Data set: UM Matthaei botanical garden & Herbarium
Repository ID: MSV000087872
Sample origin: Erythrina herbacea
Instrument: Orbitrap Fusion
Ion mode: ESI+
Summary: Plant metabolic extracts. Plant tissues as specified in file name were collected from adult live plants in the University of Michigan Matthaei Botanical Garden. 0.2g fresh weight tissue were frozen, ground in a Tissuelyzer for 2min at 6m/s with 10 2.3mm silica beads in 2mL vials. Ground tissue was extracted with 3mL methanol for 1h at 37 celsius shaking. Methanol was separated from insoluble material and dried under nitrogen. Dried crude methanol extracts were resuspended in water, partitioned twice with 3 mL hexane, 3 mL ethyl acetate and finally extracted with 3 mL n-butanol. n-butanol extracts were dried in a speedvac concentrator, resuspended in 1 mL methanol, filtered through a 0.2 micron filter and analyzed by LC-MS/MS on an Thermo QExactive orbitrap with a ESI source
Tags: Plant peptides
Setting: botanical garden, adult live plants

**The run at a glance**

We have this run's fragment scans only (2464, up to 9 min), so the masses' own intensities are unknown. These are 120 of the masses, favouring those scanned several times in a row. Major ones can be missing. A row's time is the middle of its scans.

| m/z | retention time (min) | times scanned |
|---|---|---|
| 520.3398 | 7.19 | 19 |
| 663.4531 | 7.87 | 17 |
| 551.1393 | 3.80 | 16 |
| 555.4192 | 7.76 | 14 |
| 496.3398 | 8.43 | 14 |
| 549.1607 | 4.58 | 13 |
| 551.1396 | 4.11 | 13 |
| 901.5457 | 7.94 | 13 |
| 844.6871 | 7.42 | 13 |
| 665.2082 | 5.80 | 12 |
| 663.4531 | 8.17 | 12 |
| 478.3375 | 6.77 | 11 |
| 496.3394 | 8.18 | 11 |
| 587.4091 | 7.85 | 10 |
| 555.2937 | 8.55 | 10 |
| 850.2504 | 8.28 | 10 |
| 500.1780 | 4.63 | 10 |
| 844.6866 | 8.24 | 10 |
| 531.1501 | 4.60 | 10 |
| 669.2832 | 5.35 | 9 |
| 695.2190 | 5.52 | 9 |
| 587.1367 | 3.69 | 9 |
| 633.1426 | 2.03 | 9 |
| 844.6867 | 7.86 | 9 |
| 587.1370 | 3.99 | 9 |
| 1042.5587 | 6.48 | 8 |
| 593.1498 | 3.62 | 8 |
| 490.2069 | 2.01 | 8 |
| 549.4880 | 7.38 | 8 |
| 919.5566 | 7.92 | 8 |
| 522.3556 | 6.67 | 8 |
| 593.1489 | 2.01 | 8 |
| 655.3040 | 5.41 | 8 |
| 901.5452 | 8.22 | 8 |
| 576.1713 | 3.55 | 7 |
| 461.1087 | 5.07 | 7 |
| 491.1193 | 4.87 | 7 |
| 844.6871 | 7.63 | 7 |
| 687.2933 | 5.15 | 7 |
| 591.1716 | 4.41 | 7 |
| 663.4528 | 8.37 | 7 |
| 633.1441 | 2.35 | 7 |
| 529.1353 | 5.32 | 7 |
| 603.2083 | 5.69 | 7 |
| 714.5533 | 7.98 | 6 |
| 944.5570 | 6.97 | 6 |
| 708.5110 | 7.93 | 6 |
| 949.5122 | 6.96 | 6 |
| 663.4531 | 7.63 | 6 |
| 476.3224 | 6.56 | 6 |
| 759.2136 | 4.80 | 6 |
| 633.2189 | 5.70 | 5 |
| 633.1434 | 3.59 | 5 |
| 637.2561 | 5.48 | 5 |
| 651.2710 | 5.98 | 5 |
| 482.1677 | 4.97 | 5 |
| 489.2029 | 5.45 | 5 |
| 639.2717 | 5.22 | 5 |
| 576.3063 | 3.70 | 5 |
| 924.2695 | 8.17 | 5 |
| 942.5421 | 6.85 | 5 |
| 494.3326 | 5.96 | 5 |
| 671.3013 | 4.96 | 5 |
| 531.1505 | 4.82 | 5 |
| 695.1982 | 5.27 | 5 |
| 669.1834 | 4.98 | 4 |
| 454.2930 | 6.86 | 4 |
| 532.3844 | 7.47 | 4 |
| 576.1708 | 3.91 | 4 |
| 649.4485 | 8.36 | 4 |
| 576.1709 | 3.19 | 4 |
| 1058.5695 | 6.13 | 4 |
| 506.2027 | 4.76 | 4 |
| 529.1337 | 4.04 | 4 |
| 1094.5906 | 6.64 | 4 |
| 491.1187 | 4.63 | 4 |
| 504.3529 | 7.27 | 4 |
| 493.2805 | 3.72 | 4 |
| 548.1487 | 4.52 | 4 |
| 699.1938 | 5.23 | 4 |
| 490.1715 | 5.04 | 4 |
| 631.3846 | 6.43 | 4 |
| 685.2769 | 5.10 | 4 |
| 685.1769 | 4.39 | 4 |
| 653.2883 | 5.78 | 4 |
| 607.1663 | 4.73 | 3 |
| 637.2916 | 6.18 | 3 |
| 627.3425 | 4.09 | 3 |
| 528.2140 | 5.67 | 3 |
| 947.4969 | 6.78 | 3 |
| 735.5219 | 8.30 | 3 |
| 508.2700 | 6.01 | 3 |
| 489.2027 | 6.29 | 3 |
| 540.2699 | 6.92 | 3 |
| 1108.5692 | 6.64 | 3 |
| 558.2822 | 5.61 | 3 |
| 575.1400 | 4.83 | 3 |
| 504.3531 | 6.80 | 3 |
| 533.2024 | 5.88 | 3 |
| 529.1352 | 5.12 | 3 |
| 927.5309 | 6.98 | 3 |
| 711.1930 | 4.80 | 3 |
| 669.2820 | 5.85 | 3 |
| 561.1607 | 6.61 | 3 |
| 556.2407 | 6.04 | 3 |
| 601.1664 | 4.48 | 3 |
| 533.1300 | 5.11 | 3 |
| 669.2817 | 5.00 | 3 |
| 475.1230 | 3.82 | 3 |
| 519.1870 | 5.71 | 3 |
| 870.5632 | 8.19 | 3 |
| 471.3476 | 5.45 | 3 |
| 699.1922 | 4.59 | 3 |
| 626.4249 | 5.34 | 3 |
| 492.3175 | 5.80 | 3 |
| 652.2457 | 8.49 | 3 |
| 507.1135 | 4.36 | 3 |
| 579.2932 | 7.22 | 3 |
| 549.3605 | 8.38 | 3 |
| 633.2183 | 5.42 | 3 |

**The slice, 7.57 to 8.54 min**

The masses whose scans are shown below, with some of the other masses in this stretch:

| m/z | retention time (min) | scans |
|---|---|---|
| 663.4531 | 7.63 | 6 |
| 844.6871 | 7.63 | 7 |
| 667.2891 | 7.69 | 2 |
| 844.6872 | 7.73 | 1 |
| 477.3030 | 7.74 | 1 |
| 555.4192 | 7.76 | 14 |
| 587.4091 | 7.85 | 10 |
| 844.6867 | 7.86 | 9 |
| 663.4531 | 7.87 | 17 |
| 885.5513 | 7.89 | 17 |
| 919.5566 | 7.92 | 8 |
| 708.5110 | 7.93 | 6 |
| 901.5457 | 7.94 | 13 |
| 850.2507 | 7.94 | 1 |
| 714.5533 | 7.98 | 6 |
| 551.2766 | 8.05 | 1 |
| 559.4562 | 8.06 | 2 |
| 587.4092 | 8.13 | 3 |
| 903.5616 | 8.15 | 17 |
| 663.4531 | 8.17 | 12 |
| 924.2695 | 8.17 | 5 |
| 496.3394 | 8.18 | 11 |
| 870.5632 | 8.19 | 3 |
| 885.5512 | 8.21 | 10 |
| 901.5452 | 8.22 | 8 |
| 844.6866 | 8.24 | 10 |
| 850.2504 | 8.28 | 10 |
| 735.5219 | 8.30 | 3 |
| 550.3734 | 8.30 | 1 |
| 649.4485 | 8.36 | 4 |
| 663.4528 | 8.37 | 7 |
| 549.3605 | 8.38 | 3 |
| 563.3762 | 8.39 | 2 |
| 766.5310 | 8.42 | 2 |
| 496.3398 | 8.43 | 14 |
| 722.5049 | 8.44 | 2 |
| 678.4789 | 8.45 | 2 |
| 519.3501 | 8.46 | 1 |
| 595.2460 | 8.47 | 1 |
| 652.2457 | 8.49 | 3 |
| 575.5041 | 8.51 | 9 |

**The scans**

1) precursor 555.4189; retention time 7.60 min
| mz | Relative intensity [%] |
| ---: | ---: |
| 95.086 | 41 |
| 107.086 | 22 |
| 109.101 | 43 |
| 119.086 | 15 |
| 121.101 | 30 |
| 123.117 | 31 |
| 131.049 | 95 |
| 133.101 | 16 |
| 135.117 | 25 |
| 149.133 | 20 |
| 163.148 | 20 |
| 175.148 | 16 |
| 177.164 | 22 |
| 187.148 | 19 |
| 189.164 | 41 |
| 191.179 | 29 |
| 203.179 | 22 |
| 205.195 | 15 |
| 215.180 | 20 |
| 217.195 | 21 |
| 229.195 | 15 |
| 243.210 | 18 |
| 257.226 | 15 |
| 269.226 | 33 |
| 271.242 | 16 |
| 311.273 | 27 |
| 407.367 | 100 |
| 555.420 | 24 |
Ion formula C39H55O2+; adduct and structure open.
Peak formulas, by exact mass: m/z 555.420 C39H55O2+ precursor; m/z 407.367 C30H47+; m/z 311.273 C23H35+; m/z 271.242 C20H31+; m/z 269.226 C20H29+; m/z 257.226 C19H29+; m/z 243.210 C18H27+; m/z 229.195 C17H25+; m/z 217.195 C16H25+; m/z 215.180 C16H23+; m/z 205.195 C15H25+; m/z 203.179 C15H23+; m/z 191.179 C14H23+; m/z 189.164 C14H21+; m/z 187.148 C14H19+; m/z 177.164 C13H21+; m/z 175.148 C13H19+; m/z 163.148 C12H19+; m/z 149.133 C11H17+; m/z 135.117 C10H15+; m/z 133.101 C10H13+; m/z 131.049 C9H7O+; m/z 123.117 C9H15+; m/z 121.101 C9H13+; m/z 119.086 C9H11+; m/z 109.101 C8H13+; m/z 107.086 C8H11+; m/z 95.086 C7H11+

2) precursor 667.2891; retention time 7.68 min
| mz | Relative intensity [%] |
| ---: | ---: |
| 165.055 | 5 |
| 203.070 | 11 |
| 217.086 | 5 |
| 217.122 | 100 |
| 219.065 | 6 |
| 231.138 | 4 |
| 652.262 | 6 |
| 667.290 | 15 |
Candidate ion formulas, none certain: C40H43O9+ 0.74. The first would be C40H42O9 as [M+H]+. Under C40H43O9+: fragment formulas: 231.138 C15H19O2+, 219.065 C12H11O4+, 217.122 C14H17O2+, 217.086 C13H13O3+, 203.070 C12H11O3+, 165.055 C9H9O3+. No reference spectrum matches.

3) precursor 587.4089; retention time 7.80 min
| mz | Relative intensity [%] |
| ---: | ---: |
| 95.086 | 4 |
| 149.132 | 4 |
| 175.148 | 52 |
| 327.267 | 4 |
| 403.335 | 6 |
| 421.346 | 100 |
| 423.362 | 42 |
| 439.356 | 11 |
Ion formula C39H55O4+; adduct and structure open.
Peak formulas, by exact mass: m/z 423.362 C30H47O+; m/z 421.346 C30H45O+; m/z 175.148 C13H19+; m/z 149.132 C11H17+; m/z 95.086 C7H11+

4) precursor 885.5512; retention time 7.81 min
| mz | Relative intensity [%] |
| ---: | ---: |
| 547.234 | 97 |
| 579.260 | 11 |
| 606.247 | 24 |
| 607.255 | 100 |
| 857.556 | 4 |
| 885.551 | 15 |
[M+H]+ of C55H72N4O6; a weak lead is Pheophytin-b, C=Cc1c(C)c2cc3nc(c4c5[nH]c(cc6nc(cc1[nH]2)C(C=O)=C6CC)c(C)c5C(=O)C4C(=O)OC)C(CCC(=O)OCC=C(C)CCCC(C)CCCC(C)CCCC(C)C)C3C or something close to it.
Peak formulas, by exact mass: m/z 885.551 C55H73N4O6+ precursor; m/z 857.556 C54H73N4O5+; m/z 607.255 C35H35N4O6+; m/z 606.247 C35H34N4O6+•; m/z 579.260 C34H35N4O5+; m/z 547.234 C33H31N4O4+

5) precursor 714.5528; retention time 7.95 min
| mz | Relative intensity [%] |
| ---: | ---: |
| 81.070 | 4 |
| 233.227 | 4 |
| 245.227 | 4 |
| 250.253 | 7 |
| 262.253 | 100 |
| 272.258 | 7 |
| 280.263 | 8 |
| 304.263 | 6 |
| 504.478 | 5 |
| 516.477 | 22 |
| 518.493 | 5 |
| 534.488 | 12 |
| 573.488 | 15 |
Tentatively the lipid HexCer 34:2;O3 (C40H75NO9, [M+H]+).
Peak formulas, by exact mass: m/z 573.488 C37H65O4+; m/z 534.488 C34H64NO3+; m/z 518.493 C34H64NO2+; m/z 516.477 C34H62NO2+; m/z 504.478 C33H62NO2+; m/z 304.263 C20H34NO+; m/z 280.263 C18H34NO+; m/z 272.258 C16H34NO2+; m/z 262.253 C18H32N+; m/z 250.253 C17H32N+; m/z 245.227 C18H29+; m/z 233.227 C17H29+; m/z 81.070 C6H9+

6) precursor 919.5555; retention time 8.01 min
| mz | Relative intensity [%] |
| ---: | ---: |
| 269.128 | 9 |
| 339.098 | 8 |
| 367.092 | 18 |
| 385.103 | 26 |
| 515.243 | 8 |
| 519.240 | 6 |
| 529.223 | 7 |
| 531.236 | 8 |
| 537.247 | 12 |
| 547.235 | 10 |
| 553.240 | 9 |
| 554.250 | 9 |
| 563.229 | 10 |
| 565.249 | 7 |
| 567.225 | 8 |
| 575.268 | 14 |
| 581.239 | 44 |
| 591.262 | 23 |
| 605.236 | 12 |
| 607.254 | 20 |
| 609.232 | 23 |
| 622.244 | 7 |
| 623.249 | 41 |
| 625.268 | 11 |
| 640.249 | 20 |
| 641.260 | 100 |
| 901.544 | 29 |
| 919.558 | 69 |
Likely formula C55H74N4O8 ([M+H]+, ion C55H75N4O8+).
Peak formulas, by exact mass: m/z 919.558 C55H75N4O8+ precursor; m/z 641.260 C35H37N4O8+; m/z 623.249 C35H35N4O7+; m/z 622.244 C37H36NO8+; m/z 581.239 C33H33N4O6+; m/z 567.225 C32H31N4O6+; m/z 563.229 C33H31N4O5+; m/z 554.250 C29H36N3O8+; m/z 547.235 C33H31N4O4+; m/z 519.240 C32H31N4O3+; m/z 385.103 C19H17N2O7+; m/z 339.098 C18H15N2O5+

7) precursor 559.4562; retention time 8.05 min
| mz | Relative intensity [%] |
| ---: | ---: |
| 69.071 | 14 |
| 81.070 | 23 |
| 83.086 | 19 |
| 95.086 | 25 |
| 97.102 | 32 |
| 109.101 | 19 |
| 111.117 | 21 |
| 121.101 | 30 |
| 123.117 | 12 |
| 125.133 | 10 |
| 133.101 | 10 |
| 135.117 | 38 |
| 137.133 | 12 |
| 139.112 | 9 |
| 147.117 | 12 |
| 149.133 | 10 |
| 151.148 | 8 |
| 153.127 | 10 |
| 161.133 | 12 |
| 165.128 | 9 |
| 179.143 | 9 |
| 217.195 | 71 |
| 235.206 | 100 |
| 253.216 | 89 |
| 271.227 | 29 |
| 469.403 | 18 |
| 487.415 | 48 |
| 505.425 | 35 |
Likely formula C32H62O7 ([M+H]+, ion C32H63O7+).
Peak formulas, by exact mass: m/z 505.425 C32H57O4+; m/z 487.415 C32H55O3+; m/z 469.403 C32H53O2+; m/z 271.227 C16H31O3+; m/z 253.216 C16H29O2+; m/z 235.206 C16H27O+; m/z 217.195 C16H25+; m/z 179.143 C12H19O+; m/z 165.128 C11H17O+; m/z 161.133 C12H17+; m/z 153.127 C10H17O+; m/z 151.148 C11H19+; m/z 149.133 C11H17+; m/z 147.117 C11H15+; m/z 139.112 C9H15O+; m/z 137.133 C10H17+; m/z 135.117 C10H15+; m/z 133.101 C10H13+; m/z 125.133 C9H17+; m/z 123.117 C9H15+; m/z 121.101 C9H13+; m/z 111.117 C8H15+; m/z 109.101 C8H13+; m/z 97.102 C7H13+; m/z 95.086 C7H11+; m/z 83.086 C6H11+; m/z 81.070 C6H9+; m/z 69.071 C5H9+
Ranked candidates for C32H62O7 [M+H]+: O=C(O)CCCCCCCCC(O)CCCCCCOC(=O)CCCCCCCCC(O)CCCCCCO (17%); O=C(O)CCCCCCCCC(CCCCCCO)OC(=O)CCCCCCCCC(O)CCCCCCO (6%); other (77%)

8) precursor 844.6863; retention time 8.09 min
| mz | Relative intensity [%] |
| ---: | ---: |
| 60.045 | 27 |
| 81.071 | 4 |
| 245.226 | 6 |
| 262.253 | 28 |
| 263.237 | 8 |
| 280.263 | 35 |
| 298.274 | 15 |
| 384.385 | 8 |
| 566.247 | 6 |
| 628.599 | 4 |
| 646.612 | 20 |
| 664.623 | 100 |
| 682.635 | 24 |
Tentatively the lipid HexCer 42:1;O4 (C48H93NO10, [M+H]+).
Peak formulas, by exact mass: m/z 682.635 C42H84NO5+; m/z 664.623 C42H82NO4+; m/z 384.385 C24H50NO2+; m/z 298.274 C18H36NO2+; m/z 280.263 C18H34NO+; m/z 263.237 C18H31O+; m/z 262.253 C18H32N+; m/z 245.226 C18H29+; m/z 81.071 C6H9+; m/z 60.045 C2H6NO+

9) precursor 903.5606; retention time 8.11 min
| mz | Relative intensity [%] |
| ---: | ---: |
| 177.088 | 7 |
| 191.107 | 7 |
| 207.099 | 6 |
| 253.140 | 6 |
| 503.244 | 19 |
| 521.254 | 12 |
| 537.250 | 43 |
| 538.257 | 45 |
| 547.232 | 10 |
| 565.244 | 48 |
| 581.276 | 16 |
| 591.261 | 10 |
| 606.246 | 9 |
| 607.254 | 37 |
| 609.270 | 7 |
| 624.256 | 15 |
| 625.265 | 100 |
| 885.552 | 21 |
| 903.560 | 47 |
[M+H]+ of C55H74N4O7; a weak lead is C=Cc1c(C)c2cc3nc(c4c5nc(cc6[nH]c(cc1[nH]2)c(C)c6CC)C(C)=C5C(=O)OC4(O)C(=O)OC)C(CCC(=O)OCC=C(C)CCCC(C)CCCC(C)CCCC(C)C)C3C or something close to it.
Peak formulas, by exact mass: m/z 903.560 C55H75N4O7+ precursor; m/z 885.552 C55H73N4O6+; m/z 625.265 C35H37N4O7+; m/z 609.270 C35H37N4O6+; m/z 591.261 C35H35N4O5+; m/z 581.276 C34H37N4O5+; m/z 565.244 C33H33N4O5+; m/z 538.257 C32H34N4O4+•; m/z 537.250 C32H33N4O4+; m/z 253.140 C9H21N2O6+; m/z 191.107 C12H15O2+

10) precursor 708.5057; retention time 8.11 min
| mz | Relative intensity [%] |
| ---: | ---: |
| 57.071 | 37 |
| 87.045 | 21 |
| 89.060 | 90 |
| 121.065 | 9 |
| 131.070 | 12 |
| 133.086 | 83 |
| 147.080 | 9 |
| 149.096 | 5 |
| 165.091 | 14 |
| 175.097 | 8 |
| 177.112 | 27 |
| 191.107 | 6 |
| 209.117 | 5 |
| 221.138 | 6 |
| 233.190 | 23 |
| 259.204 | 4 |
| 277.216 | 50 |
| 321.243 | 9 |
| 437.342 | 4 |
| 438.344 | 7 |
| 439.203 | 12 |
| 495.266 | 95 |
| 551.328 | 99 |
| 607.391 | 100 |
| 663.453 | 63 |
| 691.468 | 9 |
Fragments with one fitting formula: 165.091 C10H13O2+, 149.096 C10H13O+, 147.080 C10H11O+, 133.086 C6H13O3+, 131.070 C6H11O3+, 121.065 C8H9O+, 89.060 C4H9O2+, 87.045 C4H7O2+. Possible markers: 133.086 (polyethylene glycol unit), 89.060 (polyethylene glycol unit). No formula scored well. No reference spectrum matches.

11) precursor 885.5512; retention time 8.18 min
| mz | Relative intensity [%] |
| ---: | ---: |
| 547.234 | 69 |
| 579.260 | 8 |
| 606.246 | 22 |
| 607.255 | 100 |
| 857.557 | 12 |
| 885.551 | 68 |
[M+H]+ of C55H72N4O6; a weak lead is Pheophytin-b, C=Cc1c(C)c2cc3nc(c4c5[nH]c(cc6nc(cc1[nH]2)C(C=O)=C6CC)c(C)c5C(=O)C4C(=O)OC)C(CCC(=O)OCC=C(C)CCCC(C)CCCC(C)CCCC(C)C)C3C or something close to it.
Peak formulas, by exact mass: m/z 885.551 C55H73N4O6+ precursor; m/z 857.557 C54H73N4O5+; m/z 607.255 C35H35N4O6+; m/z 606.246 C35H34N4O6+•; m/z 579.260 C34H35N4O5+; m/z 547.234 C33H31N4O4+

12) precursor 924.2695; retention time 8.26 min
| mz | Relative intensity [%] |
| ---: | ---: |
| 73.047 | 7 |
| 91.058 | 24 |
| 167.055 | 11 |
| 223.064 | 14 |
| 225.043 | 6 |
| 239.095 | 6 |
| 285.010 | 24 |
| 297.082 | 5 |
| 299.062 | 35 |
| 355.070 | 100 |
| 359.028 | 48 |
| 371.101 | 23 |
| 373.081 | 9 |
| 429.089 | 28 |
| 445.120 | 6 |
Reads as siloxane background ion.

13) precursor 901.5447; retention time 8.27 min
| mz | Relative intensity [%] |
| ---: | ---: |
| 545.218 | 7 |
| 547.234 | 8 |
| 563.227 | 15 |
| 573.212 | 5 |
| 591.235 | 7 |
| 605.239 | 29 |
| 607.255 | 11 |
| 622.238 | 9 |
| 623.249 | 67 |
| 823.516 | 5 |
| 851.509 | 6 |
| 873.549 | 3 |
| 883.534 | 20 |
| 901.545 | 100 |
Ion formula probably C55H73N4O7+.

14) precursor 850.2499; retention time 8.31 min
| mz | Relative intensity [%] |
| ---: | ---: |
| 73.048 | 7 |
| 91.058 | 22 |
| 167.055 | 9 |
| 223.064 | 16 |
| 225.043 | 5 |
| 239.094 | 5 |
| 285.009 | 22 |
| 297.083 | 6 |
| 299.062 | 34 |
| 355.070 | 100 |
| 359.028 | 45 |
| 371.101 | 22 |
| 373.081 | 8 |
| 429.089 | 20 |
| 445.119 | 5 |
Reads as siloxane background ion.

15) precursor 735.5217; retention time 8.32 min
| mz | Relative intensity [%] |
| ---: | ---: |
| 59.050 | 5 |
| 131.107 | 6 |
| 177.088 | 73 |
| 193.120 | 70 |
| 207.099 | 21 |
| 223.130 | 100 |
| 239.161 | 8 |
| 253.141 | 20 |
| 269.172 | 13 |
Likely formula C37H76O12 ([M+Na]+, ion C37H76NaO12+). This ion alone may not settle the call.
Peak formulas, by exact mass: m/z 269.172 C13H26NaO4+; m/z 239.161 C12H24NaO3+; m/z 131.107 C7H15O2+; m/z 59.050 C3H7O+

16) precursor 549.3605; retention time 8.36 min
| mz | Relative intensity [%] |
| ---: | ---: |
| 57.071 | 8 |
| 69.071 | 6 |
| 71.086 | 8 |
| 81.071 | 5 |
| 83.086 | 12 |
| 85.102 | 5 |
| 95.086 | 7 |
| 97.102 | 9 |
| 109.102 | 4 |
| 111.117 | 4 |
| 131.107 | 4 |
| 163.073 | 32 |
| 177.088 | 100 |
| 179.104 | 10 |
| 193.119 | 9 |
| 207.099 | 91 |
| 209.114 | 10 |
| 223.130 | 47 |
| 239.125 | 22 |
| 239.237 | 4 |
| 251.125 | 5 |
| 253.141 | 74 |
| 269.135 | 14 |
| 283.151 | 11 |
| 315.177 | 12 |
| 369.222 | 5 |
Fragments with one fitting formula: 97.102 C7H13+, 95.086 C7H11+, 85.102 C6H13+, 83.086 C6H11+. No formula scored well. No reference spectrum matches.

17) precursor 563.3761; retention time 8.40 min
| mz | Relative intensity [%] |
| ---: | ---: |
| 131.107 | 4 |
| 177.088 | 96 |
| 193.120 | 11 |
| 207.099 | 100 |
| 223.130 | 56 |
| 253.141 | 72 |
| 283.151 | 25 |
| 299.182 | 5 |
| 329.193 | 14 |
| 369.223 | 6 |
No formula scored well. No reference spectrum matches.

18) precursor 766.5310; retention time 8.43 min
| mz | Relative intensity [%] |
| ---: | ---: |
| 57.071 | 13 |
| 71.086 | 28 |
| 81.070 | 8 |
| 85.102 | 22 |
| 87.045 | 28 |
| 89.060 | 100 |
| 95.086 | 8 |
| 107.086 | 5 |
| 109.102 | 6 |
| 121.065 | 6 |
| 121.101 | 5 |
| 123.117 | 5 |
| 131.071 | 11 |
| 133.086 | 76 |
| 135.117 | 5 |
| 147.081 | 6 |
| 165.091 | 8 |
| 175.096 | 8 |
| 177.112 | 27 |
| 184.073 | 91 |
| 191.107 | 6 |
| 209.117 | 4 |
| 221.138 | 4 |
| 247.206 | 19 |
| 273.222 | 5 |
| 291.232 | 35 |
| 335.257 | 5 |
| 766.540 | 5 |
Fragments with one fitting formula: 133.086 C6H13O3+, 131.071 C6H11O3+, 121.101 C9H13+, 121.065 C8H9O+, 109.102 C8H13+, 107.086 C8H11+, 95.086 C7H11+, 89.060 C4H9O2+, 87.045 C4H7O2+, 85.102 C6H13+, 81.070 C6H9+. Possible markers: 133.086 (polyethylene glycol unit), 89.060 (polyethylene glycol unit). No formula scored well. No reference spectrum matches.

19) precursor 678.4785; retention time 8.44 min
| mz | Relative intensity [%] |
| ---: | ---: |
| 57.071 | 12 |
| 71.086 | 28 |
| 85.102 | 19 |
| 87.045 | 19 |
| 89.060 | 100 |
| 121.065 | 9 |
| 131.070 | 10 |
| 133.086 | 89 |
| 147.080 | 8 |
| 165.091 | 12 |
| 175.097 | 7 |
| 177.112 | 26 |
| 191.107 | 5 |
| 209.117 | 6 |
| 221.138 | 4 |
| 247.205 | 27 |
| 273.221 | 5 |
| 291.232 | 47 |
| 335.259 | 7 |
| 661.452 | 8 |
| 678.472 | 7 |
[M+NH4]+ of C35H64O11; a weak lead is CCCCCCCCCc1ccc(OCCOCCOCCOCCOCCOCCOCCOCCOCCOCCO)cc1 or something close to it.
Peak formulas, by exact mass: m/z 678.472 C35H68NO11+ precursor; m/z 661.452 C35H65O11+; m/z 335.259 C21H35O3+; m/z 291.232 C19H31O2+; m/z 273.221 C19H29O+; m/z 247.205 C17H27O+; m/z 221.138 C10H21O5+; m/z 209.117 C12H17O3+; m/z 191.107 C12H15O2+; m/z 177.112 C8H17O4+; m/z 175.097 C8H15O4+; m/z 165.091 C10H13O2+; m/z 147.080 C10H11O+; m/z 133.086 C6H13O3+; m/z 131.070 C6H11O3+; m/z 121.065 C8H9O+; m/z 89.060 C4H9O2+; m/z 87.045 C4H7O2+; m/z 85.102 C6H13+; m/z 71.086 C5H11+; m/z 57.071 C4H9+
Ranked candidates for C35H64O11 [M+NH4]+: CCCCCCCCCc1ccc(OCCOCCOCCOCCOCCOCCOCCOCCOCCOCCO)cc1 (18%); CCCCCCC(C)(C)c1ccc(OCCOCCOCCOCCOCCOCCOCCOCCOCCOCCO)cc1 (14%); CC(C)CC(C)CC(C)c1ccc(OCCOCCOCCOCCOCCOCCOCCOCCOCCOCCO)cc1 (6%); other (62%)

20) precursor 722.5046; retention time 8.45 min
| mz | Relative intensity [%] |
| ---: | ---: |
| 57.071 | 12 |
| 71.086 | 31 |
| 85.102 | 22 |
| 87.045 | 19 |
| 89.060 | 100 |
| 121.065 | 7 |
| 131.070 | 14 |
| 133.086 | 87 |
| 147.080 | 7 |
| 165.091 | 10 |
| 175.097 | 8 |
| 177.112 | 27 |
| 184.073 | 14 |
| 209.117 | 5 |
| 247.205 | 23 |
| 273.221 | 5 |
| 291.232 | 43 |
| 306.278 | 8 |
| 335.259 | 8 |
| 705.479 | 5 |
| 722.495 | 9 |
[M+NH4]+ of C37H68O12; a weak lead is CCCCCCCCCc1ccc(OCCOCCOCCOCCOCCOCCOCCOCCOCCOCCOCCO)cc1 or something close to it.
Peak formulas, by exact mass: m/z 705.479 C37H69O12+; m/z 335.259 C21H35O3+; m/z 291.232 C19H31O2+; m/z 273.221 C19H29O+; m/z 247.205 C17H27O+; m/z 209.117 C12H17O3+; m/z 177.112 C8H17O4+; m/z 175.097 C8H15O4+; m/z 165.091 C10H13O2+; m/z 147.080 C10H11O+; m/z 133.086 C6H13O3+; m/z 131.070 C6H11O3+; m/z 121.065 C8H9O+; m/z 89.060 C4H9O2+; m/z 87.045 C4H7O2+; m/z 85.102 C6H13+; m/z 71.086 C5H11+; m/z 57.071 C4H9+
Ranked candidates for C37H68O12 [M+NH4]+: CCCCCCCCCc1ccc(OCCOCCOCCOCCOCCOCCOCCOCCOCCOCCOCCO)cc1 (37%); CCCCCCC(C)(C)c1ccc(OCCOCCOCCOCCOCCOCCOCCOCCOCCOCCOCCO)cc1 (11%); CCC(C)CCC(CC)c1ccc(OCCOCCOCCOCCOCCOCCOCCOCCOCCOCCOCCO)cc1 (6%); other (46%)

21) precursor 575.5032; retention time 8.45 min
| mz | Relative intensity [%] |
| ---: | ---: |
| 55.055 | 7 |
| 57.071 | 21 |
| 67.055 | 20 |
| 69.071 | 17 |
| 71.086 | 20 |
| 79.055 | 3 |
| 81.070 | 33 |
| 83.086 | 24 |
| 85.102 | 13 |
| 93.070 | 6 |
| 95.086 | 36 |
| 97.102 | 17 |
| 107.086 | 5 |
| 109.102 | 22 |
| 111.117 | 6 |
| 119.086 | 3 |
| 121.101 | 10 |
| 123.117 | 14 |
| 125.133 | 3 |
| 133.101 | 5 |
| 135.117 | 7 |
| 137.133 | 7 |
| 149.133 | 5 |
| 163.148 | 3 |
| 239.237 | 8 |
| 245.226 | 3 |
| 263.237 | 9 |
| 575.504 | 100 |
Likely formula C37H68O5 ([M+H-H2O]+, ion C37H67O4+).
Peak formulas, by exact mass: m/z 575.504 C37H67O4+ precursor; m/z 263.237 C18H31O+; m/z 245.226 C18H29+; m/z 239.237 C16H31O+; m/z 163.148 C12H19+; m/z 149.133 C11H17+; m/z 137.133 C10H17+; m/z 135.117 C10H15+; m/z 133.101 C10H13+; m/z 125.133 C9H17+; m/z 123.117 C9H15+; m/z 121.101 C9H13+; m/z 119.086 C9H11+; m/z 111.117 C8H15+; m/z 109.102 C8H13+; m/z 107.086 C8H11+; m/z 97.102 C7H13+; m/z 95.086 C7H11+; m/z 93.070 C7H9+; m/z 85.102 C6H13+; m/z 83.086 C6H11+; m/z 81.070 C6H9+; m/z 79.055 C6H7+; m/z 71.086 C5H11+; m/z 69.071 C5H9+; m/z 67.055 C5H7+; m/z 57.071 C4H9+; m/z 55.055 C4H7+

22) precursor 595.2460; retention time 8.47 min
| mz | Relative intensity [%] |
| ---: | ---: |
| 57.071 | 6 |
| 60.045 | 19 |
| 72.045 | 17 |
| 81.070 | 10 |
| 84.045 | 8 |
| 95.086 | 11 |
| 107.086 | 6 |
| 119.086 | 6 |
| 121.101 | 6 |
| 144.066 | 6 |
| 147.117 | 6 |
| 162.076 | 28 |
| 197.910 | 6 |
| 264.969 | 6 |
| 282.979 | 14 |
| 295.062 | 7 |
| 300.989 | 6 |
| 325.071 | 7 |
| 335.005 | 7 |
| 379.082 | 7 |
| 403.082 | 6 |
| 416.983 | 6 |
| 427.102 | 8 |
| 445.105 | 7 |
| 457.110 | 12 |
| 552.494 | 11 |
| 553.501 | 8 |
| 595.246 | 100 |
Fragments with one fitting formula: 162.076 C6H12NO4+, 147.117 C11H15+, 144.066 C6H10NO3+, 121.101 C9H13+, 119.086 C9H11+, 107.086 C8H11+, 95.086 C7H11+, 84.045 C4H6NO+, 81.070 C6H9+. Possible markers: 84.045 (glutamate or glutamine fragment). No formula scored well. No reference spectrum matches.

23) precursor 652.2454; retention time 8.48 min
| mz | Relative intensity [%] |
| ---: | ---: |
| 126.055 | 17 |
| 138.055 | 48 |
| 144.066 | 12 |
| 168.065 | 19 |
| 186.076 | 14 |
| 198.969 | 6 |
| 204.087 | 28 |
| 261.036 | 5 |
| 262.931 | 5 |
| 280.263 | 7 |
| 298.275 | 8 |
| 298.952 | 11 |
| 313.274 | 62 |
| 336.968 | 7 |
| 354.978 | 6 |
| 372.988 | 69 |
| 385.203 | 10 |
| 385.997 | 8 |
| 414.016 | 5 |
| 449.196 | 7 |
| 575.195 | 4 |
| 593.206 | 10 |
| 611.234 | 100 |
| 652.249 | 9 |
Fragments with one fitting formula: 168.065 C8H10NO3+, 144.066 C6H10NO3+, 138.055 C7H8NO2+, 126.055 C6H8NO2+. No formula scored well. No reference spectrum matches.

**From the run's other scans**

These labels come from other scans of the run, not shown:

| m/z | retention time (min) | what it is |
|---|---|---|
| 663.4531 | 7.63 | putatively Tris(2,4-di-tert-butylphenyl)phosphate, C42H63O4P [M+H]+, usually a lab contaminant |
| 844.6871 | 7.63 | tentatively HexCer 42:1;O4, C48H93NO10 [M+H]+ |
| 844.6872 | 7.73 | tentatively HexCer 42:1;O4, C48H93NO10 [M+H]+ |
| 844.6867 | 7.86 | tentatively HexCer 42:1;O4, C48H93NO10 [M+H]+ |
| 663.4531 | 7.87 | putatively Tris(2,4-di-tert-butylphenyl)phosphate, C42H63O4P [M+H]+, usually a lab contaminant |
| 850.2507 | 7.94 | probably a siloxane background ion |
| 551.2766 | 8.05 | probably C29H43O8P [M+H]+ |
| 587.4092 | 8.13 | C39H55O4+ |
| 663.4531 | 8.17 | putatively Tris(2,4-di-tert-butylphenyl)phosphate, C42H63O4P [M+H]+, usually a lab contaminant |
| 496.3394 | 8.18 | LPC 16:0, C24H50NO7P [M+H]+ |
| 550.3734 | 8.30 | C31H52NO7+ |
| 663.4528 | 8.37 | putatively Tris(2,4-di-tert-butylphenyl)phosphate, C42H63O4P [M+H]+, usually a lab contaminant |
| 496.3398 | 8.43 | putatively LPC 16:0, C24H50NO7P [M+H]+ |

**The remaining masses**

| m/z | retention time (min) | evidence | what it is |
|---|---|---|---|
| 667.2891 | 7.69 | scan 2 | unknown |
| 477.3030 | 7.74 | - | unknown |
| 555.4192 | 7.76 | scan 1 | C39H55O2+ |
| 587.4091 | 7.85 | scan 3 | C39H55O4+ |
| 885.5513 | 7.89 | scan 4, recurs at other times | tentatively Pheophytin-b or an isomer, C55H72N4O6 [M+H]+ (perhaps background, or a peak's tail) |
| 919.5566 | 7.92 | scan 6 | probably C55H74N4O8 [M+H]+ |
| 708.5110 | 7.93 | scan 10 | unknown |
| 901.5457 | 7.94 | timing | probably [M+H-H2O]+ of the molecule that gives 919.5566 (C55H74N4O8) |
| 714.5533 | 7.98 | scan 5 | tentatively HexCer 34:2;O3, C40H75NO9 [M+H]+ |
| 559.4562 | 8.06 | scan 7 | probably C32H62O7 [M+H]+ |
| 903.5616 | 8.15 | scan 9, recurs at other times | tentatively C=Cc1c(C)c2cc3nc(c4c5nc(cc6[nH]c(cc1[nH]2)c(C)c6CC)C(C)=C5C(=O)OC4(O)C(=O)OC)C(CCC(=O)OCC=C(C)CCCC(C)CCCC(C)CCCC(C)C)C3C or an isomer, C55H74N4O7 [M+H]+ (perhaps background, or a peak's tail) |
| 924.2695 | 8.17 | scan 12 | probably a siloxane background ion |
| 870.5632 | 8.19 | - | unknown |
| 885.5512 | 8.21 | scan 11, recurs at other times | tentatively Pheophytin-b or an isomer, C55H72N4O6 [M+H]+ (perhaps background, or a peak's tail) |
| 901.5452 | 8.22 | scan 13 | tentatively C55H73N4O7+ |
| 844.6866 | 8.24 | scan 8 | tentatively HexCer 42:1;O4, C48H93NO10 [M+H]+ |
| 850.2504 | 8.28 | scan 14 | probably a siloxane background ion |
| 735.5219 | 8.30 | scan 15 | probably C37H76O12 [M+Na]+ |
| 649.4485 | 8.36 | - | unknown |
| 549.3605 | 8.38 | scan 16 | unknown |
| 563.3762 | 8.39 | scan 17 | unknown |
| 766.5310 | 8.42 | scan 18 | unknown |
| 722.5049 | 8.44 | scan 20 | tentatively CCCCCCCCCc1ccc(OCCOCCOCCOCCOCCOCCOCCOCCOCCOCCOCCO)cc1 or an isomer, C37H68O12 [M+NH4]+, usually a lab contaminant |
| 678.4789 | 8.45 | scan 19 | tentatively CCCCCCCCCc1ccc(OCCOCCOCCOCCOCCOCCOCCOCCOCCOCCO)cc1 or an isomer, C35H64O11 [M+NH4]+, usually a lab contaminant |
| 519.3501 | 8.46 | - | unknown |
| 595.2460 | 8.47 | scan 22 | unknown |
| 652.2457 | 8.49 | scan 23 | unknown |
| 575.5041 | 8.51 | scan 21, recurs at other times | probably C37H68O5 [M+H-H2O]+ (perhaps background, or a peak's tail) |

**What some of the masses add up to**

- At 7.92 min, 2 masses probably come from one molecule, C55H74N4O8: 919.5566 [M+H]+ and 901.5457 [M+H-H2O]+.